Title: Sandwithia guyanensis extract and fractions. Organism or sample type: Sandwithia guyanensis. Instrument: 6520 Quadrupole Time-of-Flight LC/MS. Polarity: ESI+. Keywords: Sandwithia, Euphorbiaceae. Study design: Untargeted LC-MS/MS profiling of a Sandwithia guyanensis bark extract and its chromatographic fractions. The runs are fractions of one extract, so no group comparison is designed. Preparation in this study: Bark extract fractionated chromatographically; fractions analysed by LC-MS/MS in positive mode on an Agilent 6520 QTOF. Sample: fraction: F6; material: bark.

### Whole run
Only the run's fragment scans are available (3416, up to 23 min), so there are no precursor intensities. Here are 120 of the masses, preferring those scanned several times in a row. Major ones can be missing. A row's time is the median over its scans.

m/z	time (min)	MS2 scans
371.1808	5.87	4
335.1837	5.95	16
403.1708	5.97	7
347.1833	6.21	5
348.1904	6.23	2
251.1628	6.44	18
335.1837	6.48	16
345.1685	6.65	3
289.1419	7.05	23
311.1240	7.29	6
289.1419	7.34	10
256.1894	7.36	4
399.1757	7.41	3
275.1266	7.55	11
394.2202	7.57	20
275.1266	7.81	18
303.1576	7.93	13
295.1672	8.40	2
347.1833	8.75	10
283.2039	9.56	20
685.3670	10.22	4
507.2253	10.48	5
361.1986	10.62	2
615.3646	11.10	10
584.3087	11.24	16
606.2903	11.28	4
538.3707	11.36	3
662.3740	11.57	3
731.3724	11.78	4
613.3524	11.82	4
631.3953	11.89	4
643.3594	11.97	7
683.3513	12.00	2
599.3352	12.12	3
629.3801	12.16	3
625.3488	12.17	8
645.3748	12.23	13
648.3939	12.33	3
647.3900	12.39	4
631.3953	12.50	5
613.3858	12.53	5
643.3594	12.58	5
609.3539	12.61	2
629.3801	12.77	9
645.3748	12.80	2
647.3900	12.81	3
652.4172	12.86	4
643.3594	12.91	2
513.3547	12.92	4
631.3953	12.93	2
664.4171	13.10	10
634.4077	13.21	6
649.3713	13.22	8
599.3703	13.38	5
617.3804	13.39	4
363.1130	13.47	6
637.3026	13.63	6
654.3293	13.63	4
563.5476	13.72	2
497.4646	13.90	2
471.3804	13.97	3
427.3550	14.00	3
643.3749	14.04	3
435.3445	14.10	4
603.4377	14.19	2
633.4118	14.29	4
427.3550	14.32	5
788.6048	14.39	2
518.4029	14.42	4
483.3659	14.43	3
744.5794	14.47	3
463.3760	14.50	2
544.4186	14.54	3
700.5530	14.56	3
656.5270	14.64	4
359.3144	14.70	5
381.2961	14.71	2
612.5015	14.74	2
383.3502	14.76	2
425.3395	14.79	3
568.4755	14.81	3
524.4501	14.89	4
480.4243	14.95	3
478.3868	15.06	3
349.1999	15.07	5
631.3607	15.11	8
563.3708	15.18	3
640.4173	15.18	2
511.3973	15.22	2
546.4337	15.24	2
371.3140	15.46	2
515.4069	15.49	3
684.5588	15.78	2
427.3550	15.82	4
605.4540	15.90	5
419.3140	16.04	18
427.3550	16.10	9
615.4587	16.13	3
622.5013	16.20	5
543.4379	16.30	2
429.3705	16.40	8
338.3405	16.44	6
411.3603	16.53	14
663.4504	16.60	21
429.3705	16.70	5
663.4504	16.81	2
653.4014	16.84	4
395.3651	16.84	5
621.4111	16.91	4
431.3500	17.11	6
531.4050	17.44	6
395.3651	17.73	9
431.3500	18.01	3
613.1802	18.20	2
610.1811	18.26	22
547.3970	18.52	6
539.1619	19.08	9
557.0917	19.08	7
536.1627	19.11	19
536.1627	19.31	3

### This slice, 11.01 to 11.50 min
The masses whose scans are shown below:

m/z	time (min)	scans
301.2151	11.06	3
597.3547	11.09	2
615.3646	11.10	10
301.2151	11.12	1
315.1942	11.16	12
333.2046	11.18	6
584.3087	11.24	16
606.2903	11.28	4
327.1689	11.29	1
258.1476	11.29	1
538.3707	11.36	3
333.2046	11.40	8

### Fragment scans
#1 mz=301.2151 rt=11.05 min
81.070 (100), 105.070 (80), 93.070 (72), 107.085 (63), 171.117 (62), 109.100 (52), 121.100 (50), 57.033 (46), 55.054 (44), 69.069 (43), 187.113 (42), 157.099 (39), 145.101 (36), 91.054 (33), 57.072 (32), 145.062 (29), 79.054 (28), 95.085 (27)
Composition C20H29O2+; not identified further.
Fragment ions: 55.054 C4H7+; 57.033 C3H5O+; 69.069 C5H9+; 79.054 C6H7+; 81.070 C6H9+; 91.054 C7H7+; 93.070 C7H9+; 95.085 C7H11+; 105.070 C8H9+; 107.085 C8H11+; 109.100 C8H13+; 145.101 C11H13+; 171.117 C13H15+

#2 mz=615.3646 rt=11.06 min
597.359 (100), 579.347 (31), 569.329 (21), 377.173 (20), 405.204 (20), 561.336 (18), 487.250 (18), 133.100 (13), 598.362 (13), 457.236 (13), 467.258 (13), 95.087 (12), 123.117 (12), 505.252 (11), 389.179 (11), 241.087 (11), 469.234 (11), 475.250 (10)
Mass differences fit 2 H2O to 579.347, 3 H2O to 561.336. By mass alone: 123.117 C9H15+. No confident formula. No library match.

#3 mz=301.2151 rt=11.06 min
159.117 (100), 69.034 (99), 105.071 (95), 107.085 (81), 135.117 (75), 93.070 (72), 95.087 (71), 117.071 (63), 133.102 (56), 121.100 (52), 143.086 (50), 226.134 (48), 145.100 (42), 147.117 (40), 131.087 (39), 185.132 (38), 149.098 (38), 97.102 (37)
Composition C20H29O2+; not identified further.
Fragment ions: 69.034 C4H5O+; 93.070 C7H9+; 97.102 C7H13+; 107.085 C8H11+; 133.102 C10H13+; 135.117 C10H15+; 143.086 C11H11+; 147.117 C11H15+; 159.117 C12H15+

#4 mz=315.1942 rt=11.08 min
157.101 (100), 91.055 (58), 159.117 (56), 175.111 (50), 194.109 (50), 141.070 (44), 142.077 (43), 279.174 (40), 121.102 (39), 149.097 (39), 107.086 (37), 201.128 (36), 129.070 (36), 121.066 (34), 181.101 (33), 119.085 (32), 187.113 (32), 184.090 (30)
Composition C20H27O3+; not identified further.
Structure candidates for C20H26O3 [M+H]+, most likely first: 4-Oxoretinoic acid, CC(C=CC1=C(C)C(=O)CCC1(C)C)=CC=CC(C)=CC(=O)O (0.24); CC(C)c1ccc2c(c1)C(=O)CC1C(C)(C(=O)O)CCCC21C (0.05); something else (0.71)
Fragment ions: 107.086 C8H11+; 119.085 C9H11+; 121.066 C8H9O+; 129.070 C10H9+; 141.070 C11H9+; 142.077 C11H10+•; 149.097 C10H13O+; 157.101 C12H13+; 159.117 C12H15+; 181.101 C14H13+; 187.113 C13H15O+; 194.109 C15H14+•; 201.128 C14H17O+; 279.174 C20H23O+ (2 H2O lost)

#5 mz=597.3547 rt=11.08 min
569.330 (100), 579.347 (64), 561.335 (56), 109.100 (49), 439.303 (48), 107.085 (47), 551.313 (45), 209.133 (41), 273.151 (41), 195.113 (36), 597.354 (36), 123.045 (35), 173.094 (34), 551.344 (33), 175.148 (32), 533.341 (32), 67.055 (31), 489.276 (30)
Mass differences fit H2O to 579.347, 2 H2O to 561.335, CH2O2 + H2O to 533.341. By mass alone: 123.045 C7H7O2+, 67.055 C5H7+. No confident formula. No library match.

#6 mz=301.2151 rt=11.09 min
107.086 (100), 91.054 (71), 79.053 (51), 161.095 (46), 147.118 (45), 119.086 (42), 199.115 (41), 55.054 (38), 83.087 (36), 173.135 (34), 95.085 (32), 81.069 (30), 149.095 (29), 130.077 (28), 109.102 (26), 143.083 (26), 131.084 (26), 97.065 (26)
Composition C20H29O2+; not identified further.
Structure candidates for C20H28O2 [M+H]+, most likely first: Etynodiol, C#CC1(O)CCC2C3CCC4=CC(O)CCC4C3CCC21C (0.23); Norgesterone, C=CC1(O)CCC2C3CCC4=C(CCC(=O)C4)C3CCC21C (0.05); something else (0.72)
Fragment ions: 55.054 C4H7+; 79.053 C6H7+; 91.054 C7H7+; 95.085 C7H11+; 97.065 C6H9O+; 107.086 C8H11+; 109.102 C8H13+; 119.086 C9H11+; 130.077 C10H10+•; 147.118 C11H15+; 149.095 C10H13O+

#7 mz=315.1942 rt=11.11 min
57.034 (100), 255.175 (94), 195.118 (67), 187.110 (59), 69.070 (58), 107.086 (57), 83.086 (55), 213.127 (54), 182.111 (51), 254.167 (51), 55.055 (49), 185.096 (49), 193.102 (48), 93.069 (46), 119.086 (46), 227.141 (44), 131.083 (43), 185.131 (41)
Composition C20H27O3+; not identified further.
Fragment ions: 57.034 C3H5O+; 69.070 C5H9+; 83.086 C6H11+; 93.069 C7H9+; 107.086 C8H11+; 119.086 C9H11+; 185.096 C13H13O+; 213.127 C15H17O+; 254.167 C18H22O+•; 255.175 C18H23O+ (C2H4O2 lost)

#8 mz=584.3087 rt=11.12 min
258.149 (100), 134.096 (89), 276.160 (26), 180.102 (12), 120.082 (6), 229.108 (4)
Composition C35H42N3O5+; not identified further.
Fragment ions: 120.082 C8H10N+; 134.096 C9H12N+; 180.102 C10H14NO2+; 258.149 C16H20NO2+; 276.160 C16H22NO3+

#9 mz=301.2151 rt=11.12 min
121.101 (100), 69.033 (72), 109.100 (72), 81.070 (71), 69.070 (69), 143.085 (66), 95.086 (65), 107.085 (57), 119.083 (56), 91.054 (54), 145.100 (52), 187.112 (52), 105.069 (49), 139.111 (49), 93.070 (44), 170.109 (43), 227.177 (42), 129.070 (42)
Composition C20H29O2+; not identified further.
Fragment ions: 69.033 C4H5O+; 69.070 C5H9+; 81.070 C6H9+; 91.054 C7H7+; 93.070 C7H9+; 95.086 C7H11+; 105.069 C8H9+; 129.070 C10H9+; 139.111 C9H15O+; 143.085 C11H11+; 145.100 C11H13+; 170.109 C13H14+•; 187.112 C13H15O+

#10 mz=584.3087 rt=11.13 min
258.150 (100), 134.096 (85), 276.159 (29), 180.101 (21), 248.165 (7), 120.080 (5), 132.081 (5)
Composition C35H42N3O5+; not identified further. Class: Peptidomimetics.
Fragment ions: 120.080 C8H10N+; 132.081 C9H10N+; 134.096 C9H12N+; 180.101 C10H14NO2+; 248.165 C15H22NO2+; 258.150 C16H20NO2+; 276.159 C16H22NO3+

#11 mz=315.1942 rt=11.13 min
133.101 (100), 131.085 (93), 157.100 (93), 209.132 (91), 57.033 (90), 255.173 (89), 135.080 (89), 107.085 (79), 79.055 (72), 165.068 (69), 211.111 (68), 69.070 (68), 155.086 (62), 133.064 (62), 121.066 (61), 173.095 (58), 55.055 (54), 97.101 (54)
Composition C20H27O3+; not identified further.
Fragment ions: 55.055 C4H7+; 57.033 C3H5O+; 69.070 C5H9+; 79.055 C6H7+; 97.101 C7H13+; 131.085 C10H11+; 133.064 C9H9O+; 133.101 C10H13+; 135.080 C9H11O+; 155.086 C12H11+; 173.095 C12H13O+; 209.132 C16H17+; 211.111 C15H15O+; 255.173 C18H23O+ (C2H4O2 lost)

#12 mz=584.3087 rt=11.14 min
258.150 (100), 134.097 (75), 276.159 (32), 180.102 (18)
Composition C35H42N3O5+; not identified further.
Fragment ions: 134.097 C9H12N+; 180.102 C10H14NO2+; 258.150 C16H20NO2+; 276.159 C16H22NO3+

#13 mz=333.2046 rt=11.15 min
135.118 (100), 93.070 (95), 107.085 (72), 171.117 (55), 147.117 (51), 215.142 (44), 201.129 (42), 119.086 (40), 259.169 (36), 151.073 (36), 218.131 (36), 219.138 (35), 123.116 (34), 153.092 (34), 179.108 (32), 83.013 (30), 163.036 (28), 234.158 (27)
Composition C20H29O4+; not identified further.
Fragment ions: 83.013 C4H3O2+; 93.070 C7H9+; 107.085 C8H11+; 119.086 C9H11+; 123.116 C9H15+; 135.118 C10H15+; 147.117 C11H15+; 153.092 C9H13O2+; 171.117 C13H15+; 215.142 C15H19O+; 218.131 C14H18O2+•; 219.138 C14H19O2+; 259.169 C17H23O2+ (C3H6O2 lost)

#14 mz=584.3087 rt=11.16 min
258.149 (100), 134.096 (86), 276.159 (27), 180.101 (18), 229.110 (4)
Composition C35H42N3O5+; not identified further.
Fragment ions: 134.096 C9H12N+; 180.101 C10H14NO2+; 258.149 C16H20NO2+; 276.159 C16H22NO3+

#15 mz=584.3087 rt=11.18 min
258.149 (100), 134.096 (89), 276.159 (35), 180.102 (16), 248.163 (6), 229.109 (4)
Composition C35H42N3O5+; not identified further.
Fragment ions: 134.096 C9H12N+; 180.102 C10H14NO2+; 258.149 C16H20NO2+; 276.159 C16H22NO3+

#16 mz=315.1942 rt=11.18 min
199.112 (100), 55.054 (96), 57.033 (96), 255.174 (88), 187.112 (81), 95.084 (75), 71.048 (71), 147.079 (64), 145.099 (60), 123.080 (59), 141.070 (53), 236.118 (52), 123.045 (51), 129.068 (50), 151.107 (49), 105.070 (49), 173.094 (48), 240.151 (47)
Composition C20H27O3+; not identified further.
Structure candidates for C20H26O3 [M+H]+, most likely first: Estradiol acetate, CC(=O)Oc1ccc2c(c1)CCC1C2CCC2(C)C(O)CCC12 (0.09); 12-Oxograndiflorenic acid, C=C1CC23CCC4C(C)(C(=O)O)CCCC4(C)C2=CC(=O)C1C3 (0.05); something else (0.86)
Fragment ions: 55.054 C4H7+; 57.033 C3H5O+; 71.048 C4H7O+; 105.070 C8H9+; 123.045 C7H7O2+; 123.080 C8H11O+; 141.070 C11H9+; 187.112 C13H15O+; 199.112 C14H15O+; 240.151 C17H20O+•; 255.174 C18H23O+ (C2H4O2 lost)

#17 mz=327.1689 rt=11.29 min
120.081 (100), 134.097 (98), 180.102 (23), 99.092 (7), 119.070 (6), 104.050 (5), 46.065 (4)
Likely formula C19H22N2O3 ([M+H]+, ion C19H23N2O3+).
Structure candidates for C19H22N2O3 [M+H]+, most likely first: COC(=O)C(Cc1ccccc1)NC(=O)C(N)Cc1ccccc1 (0.11); CN(C(=O)C(N)Cc1ccccc1)C(Cc1ccccc1)C(=O)O (in silico) (0.10); something else (0.79)
Fragment ions: 46.065 C2H8N+; 99.092 C5H11N2+; 104.050 C7H6N+; 119.070 C5H11O3+; 120.081 C8H10N+; 134.097 C9H12N+; 180.102 C10H14NO2+

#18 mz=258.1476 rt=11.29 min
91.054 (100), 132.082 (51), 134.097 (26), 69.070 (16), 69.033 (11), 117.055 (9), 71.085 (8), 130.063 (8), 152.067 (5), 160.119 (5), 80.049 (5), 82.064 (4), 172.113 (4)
Likely formula C16H19NO2 ([M+H]+, ion C16H20NO2+).
Fragment ions: 69.033 C4H5O+; 69.070 C5H9+; 71.085 C5H11+; 80.049 C5H6N+; 82.064 C5H8N+; 91.054 C7H7+; 132.082 C9H10N+; 134.097 C9H12N+

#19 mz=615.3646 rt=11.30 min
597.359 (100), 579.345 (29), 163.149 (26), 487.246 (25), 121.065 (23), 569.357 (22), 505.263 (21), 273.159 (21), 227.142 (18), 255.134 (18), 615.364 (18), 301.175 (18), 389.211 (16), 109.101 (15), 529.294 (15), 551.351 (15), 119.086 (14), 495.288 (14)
Ion formula probably C39H51O6+.
Fragment ions: 109.101 C8H13+; 119.086 C9H11+; 121.065 C8H9O+; 227.142 C16H19O+; 389.211 C26H29O3+; 495.288 C34H39O3+; 529.294 C34H41O5+ (C5H10O lost); 551.351 C38H47O3+ (CH2O2 + H2O lost); 579.345 C39H47O4+ (2 H2O lost); 597.359 C39H49O5+ (H2O lost); 615.364 C39H51O6+ (precursor)

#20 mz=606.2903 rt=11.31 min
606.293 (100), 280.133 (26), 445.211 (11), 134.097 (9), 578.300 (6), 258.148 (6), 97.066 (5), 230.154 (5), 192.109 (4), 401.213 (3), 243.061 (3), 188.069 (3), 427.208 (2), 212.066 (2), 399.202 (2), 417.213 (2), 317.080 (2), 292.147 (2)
Likely formula C35H41N3O5 ([M+Na]+, ion C35H41N3NaO5+). Another ion of the same compound would help confirm this.
Fragment ions: 134.097 C9H12N+; 188.069 C9H11NNaO2+; 212.066 C8H10N3O4+; 230.154 C15H20NO+; 243.061 C10H10N3NaO3+•; 258.148 C16H20NO2+; 280.133 C18H18NO2+; 317.080 C20H13O4+; 401.213 C27H29O3+; 578.300 C34H41N3NaO4+ (CO lost); 606.293 C35H41N3NaO5+ (precursor)

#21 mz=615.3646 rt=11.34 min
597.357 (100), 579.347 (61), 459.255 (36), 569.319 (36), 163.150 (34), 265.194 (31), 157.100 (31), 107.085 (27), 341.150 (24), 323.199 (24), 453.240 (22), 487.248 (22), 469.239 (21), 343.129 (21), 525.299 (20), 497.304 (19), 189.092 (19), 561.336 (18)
Mass differences fit H2O to 597.357, 2 H2O to 579.347, 3 H2O to 561.336. By mass alone: 107.085 C8H11+. No confident formula. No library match.

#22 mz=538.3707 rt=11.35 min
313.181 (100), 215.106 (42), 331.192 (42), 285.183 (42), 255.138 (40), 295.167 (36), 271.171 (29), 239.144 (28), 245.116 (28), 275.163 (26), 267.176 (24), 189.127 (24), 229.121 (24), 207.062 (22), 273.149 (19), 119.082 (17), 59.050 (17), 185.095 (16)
By mass alone: 119.082 C4H11N2O2+. No confident formula. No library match.

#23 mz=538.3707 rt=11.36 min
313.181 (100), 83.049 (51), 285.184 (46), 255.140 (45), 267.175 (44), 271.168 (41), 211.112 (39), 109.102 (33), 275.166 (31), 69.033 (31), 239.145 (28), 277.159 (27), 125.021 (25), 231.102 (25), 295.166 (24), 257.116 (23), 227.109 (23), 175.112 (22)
Ion formula probably C30H52NO7+.

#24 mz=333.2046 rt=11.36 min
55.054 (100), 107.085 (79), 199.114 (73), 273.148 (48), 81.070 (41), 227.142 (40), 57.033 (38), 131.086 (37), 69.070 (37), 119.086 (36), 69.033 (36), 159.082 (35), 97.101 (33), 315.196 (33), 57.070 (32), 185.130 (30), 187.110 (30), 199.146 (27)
Likely formula C20H28O4 ([M+H]+, ion C20H29O4+).
Fragment ions: 55.054 C4H7+; 57.033 C3H5O+; 57.070 C4H9+; 69.033 C4H5O+; 69.070 C5H9+; 81.070 C6H9+; 97.101 C7H13+; 107.085 C8H11+; 119.086 C9H11+; 131.086 C10H11+; 273.148 C17H21O3+ (C3H8O lost); 315.196 C20H27O3+ (H2O lost)

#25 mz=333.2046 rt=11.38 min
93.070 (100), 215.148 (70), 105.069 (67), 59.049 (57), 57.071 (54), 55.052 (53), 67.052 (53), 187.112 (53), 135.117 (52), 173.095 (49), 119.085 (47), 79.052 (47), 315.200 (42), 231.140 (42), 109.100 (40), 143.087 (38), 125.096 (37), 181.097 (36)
Likely formula C20H28O4 ([M+H]+, ion C20H29O4+).

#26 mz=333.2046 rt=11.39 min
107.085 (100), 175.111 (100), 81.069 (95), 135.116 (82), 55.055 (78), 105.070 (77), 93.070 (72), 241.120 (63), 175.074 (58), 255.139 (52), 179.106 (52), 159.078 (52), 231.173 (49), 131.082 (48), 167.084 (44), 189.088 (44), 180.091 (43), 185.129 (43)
Likely formula C20H28O4 ([M+H]+, ion C20H29O4+).

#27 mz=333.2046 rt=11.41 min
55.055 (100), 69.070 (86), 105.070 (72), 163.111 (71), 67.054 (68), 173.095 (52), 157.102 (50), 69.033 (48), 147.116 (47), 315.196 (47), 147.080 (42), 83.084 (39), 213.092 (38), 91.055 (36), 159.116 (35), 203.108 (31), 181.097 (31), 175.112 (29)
Likely formula C20H28O4 ([M+H]+, ion C20H29O4+).
Fragment ions: 55.055 C4H7+; 67.054 C5H7+; 69.033 C4H5O+; 69.070 C5H9+; 91.055 C7H7+; 105.070 C8H9+; 147.080 C10H11O+; 147.116 C11H15+; 157.102 C12H13+; 159.116 C12H15+; 163.111 C11H15O+; 175.112 C12H15O+; 315.196 C20H27O3+ (H2O lost)

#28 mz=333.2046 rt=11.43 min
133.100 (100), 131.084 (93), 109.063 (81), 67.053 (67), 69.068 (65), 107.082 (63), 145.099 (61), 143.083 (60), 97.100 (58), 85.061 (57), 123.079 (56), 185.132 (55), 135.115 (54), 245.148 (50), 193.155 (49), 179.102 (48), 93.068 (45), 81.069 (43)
Composition C20H29O4+; not identified further. Much of the strong signal is not assigned to this ion.

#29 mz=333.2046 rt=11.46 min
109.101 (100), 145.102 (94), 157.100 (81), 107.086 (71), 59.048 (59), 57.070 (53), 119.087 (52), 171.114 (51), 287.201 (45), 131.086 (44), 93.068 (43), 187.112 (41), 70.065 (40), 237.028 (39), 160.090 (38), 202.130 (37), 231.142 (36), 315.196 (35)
Mass differences fit H2O to 315.196, CH2O2 to 287.201. By mass alone: 145.102 C11H13+, 131.086 C10H11+, 109.101 C8H13+, 107.086 C8H11+, 70.065 C4H8N+, 57.070 C4H9+. Possible markers: 70.065 (proline immonium). No confident formula. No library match.

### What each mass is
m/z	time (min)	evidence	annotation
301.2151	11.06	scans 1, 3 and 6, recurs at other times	C20H29O2+ (perhaps background, or a peak's tail)
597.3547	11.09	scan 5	unassigned
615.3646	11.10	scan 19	tentatively C39H51O6+
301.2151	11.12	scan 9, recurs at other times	C20H29O2+ (perhaps background, or a peak's tail)
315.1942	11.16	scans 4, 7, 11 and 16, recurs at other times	C20H27O3+ (perhaps background, or a peak's tail)
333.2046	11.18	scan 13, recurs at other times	C20H29O4+ (perhaps background, or a peak's tail)
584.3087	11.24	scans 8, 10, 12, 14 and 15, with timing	probably [M+H]+ of the molecule that gives 606.2903 (C35H41N3O5)
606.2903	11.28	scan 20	probably C35H41N3O5 [M+Na]+
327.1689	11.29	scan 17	probably C19H22N2O3 [M+H]+
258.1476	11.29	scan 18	probably C16H19NO2 [M+H]+
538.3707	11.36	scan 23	tentatively C30H52NO7+
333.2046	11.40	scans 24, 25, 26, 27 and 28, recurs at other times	probably C20H28O4 [M+H]+ (perhaps background, or a peak's tail)

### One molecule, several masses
- At 11.28 min, 2 masses probably come from one molecule, C35H41N3O5: 606.2903 [M+Na]+ and 584.3087 [M+H]+.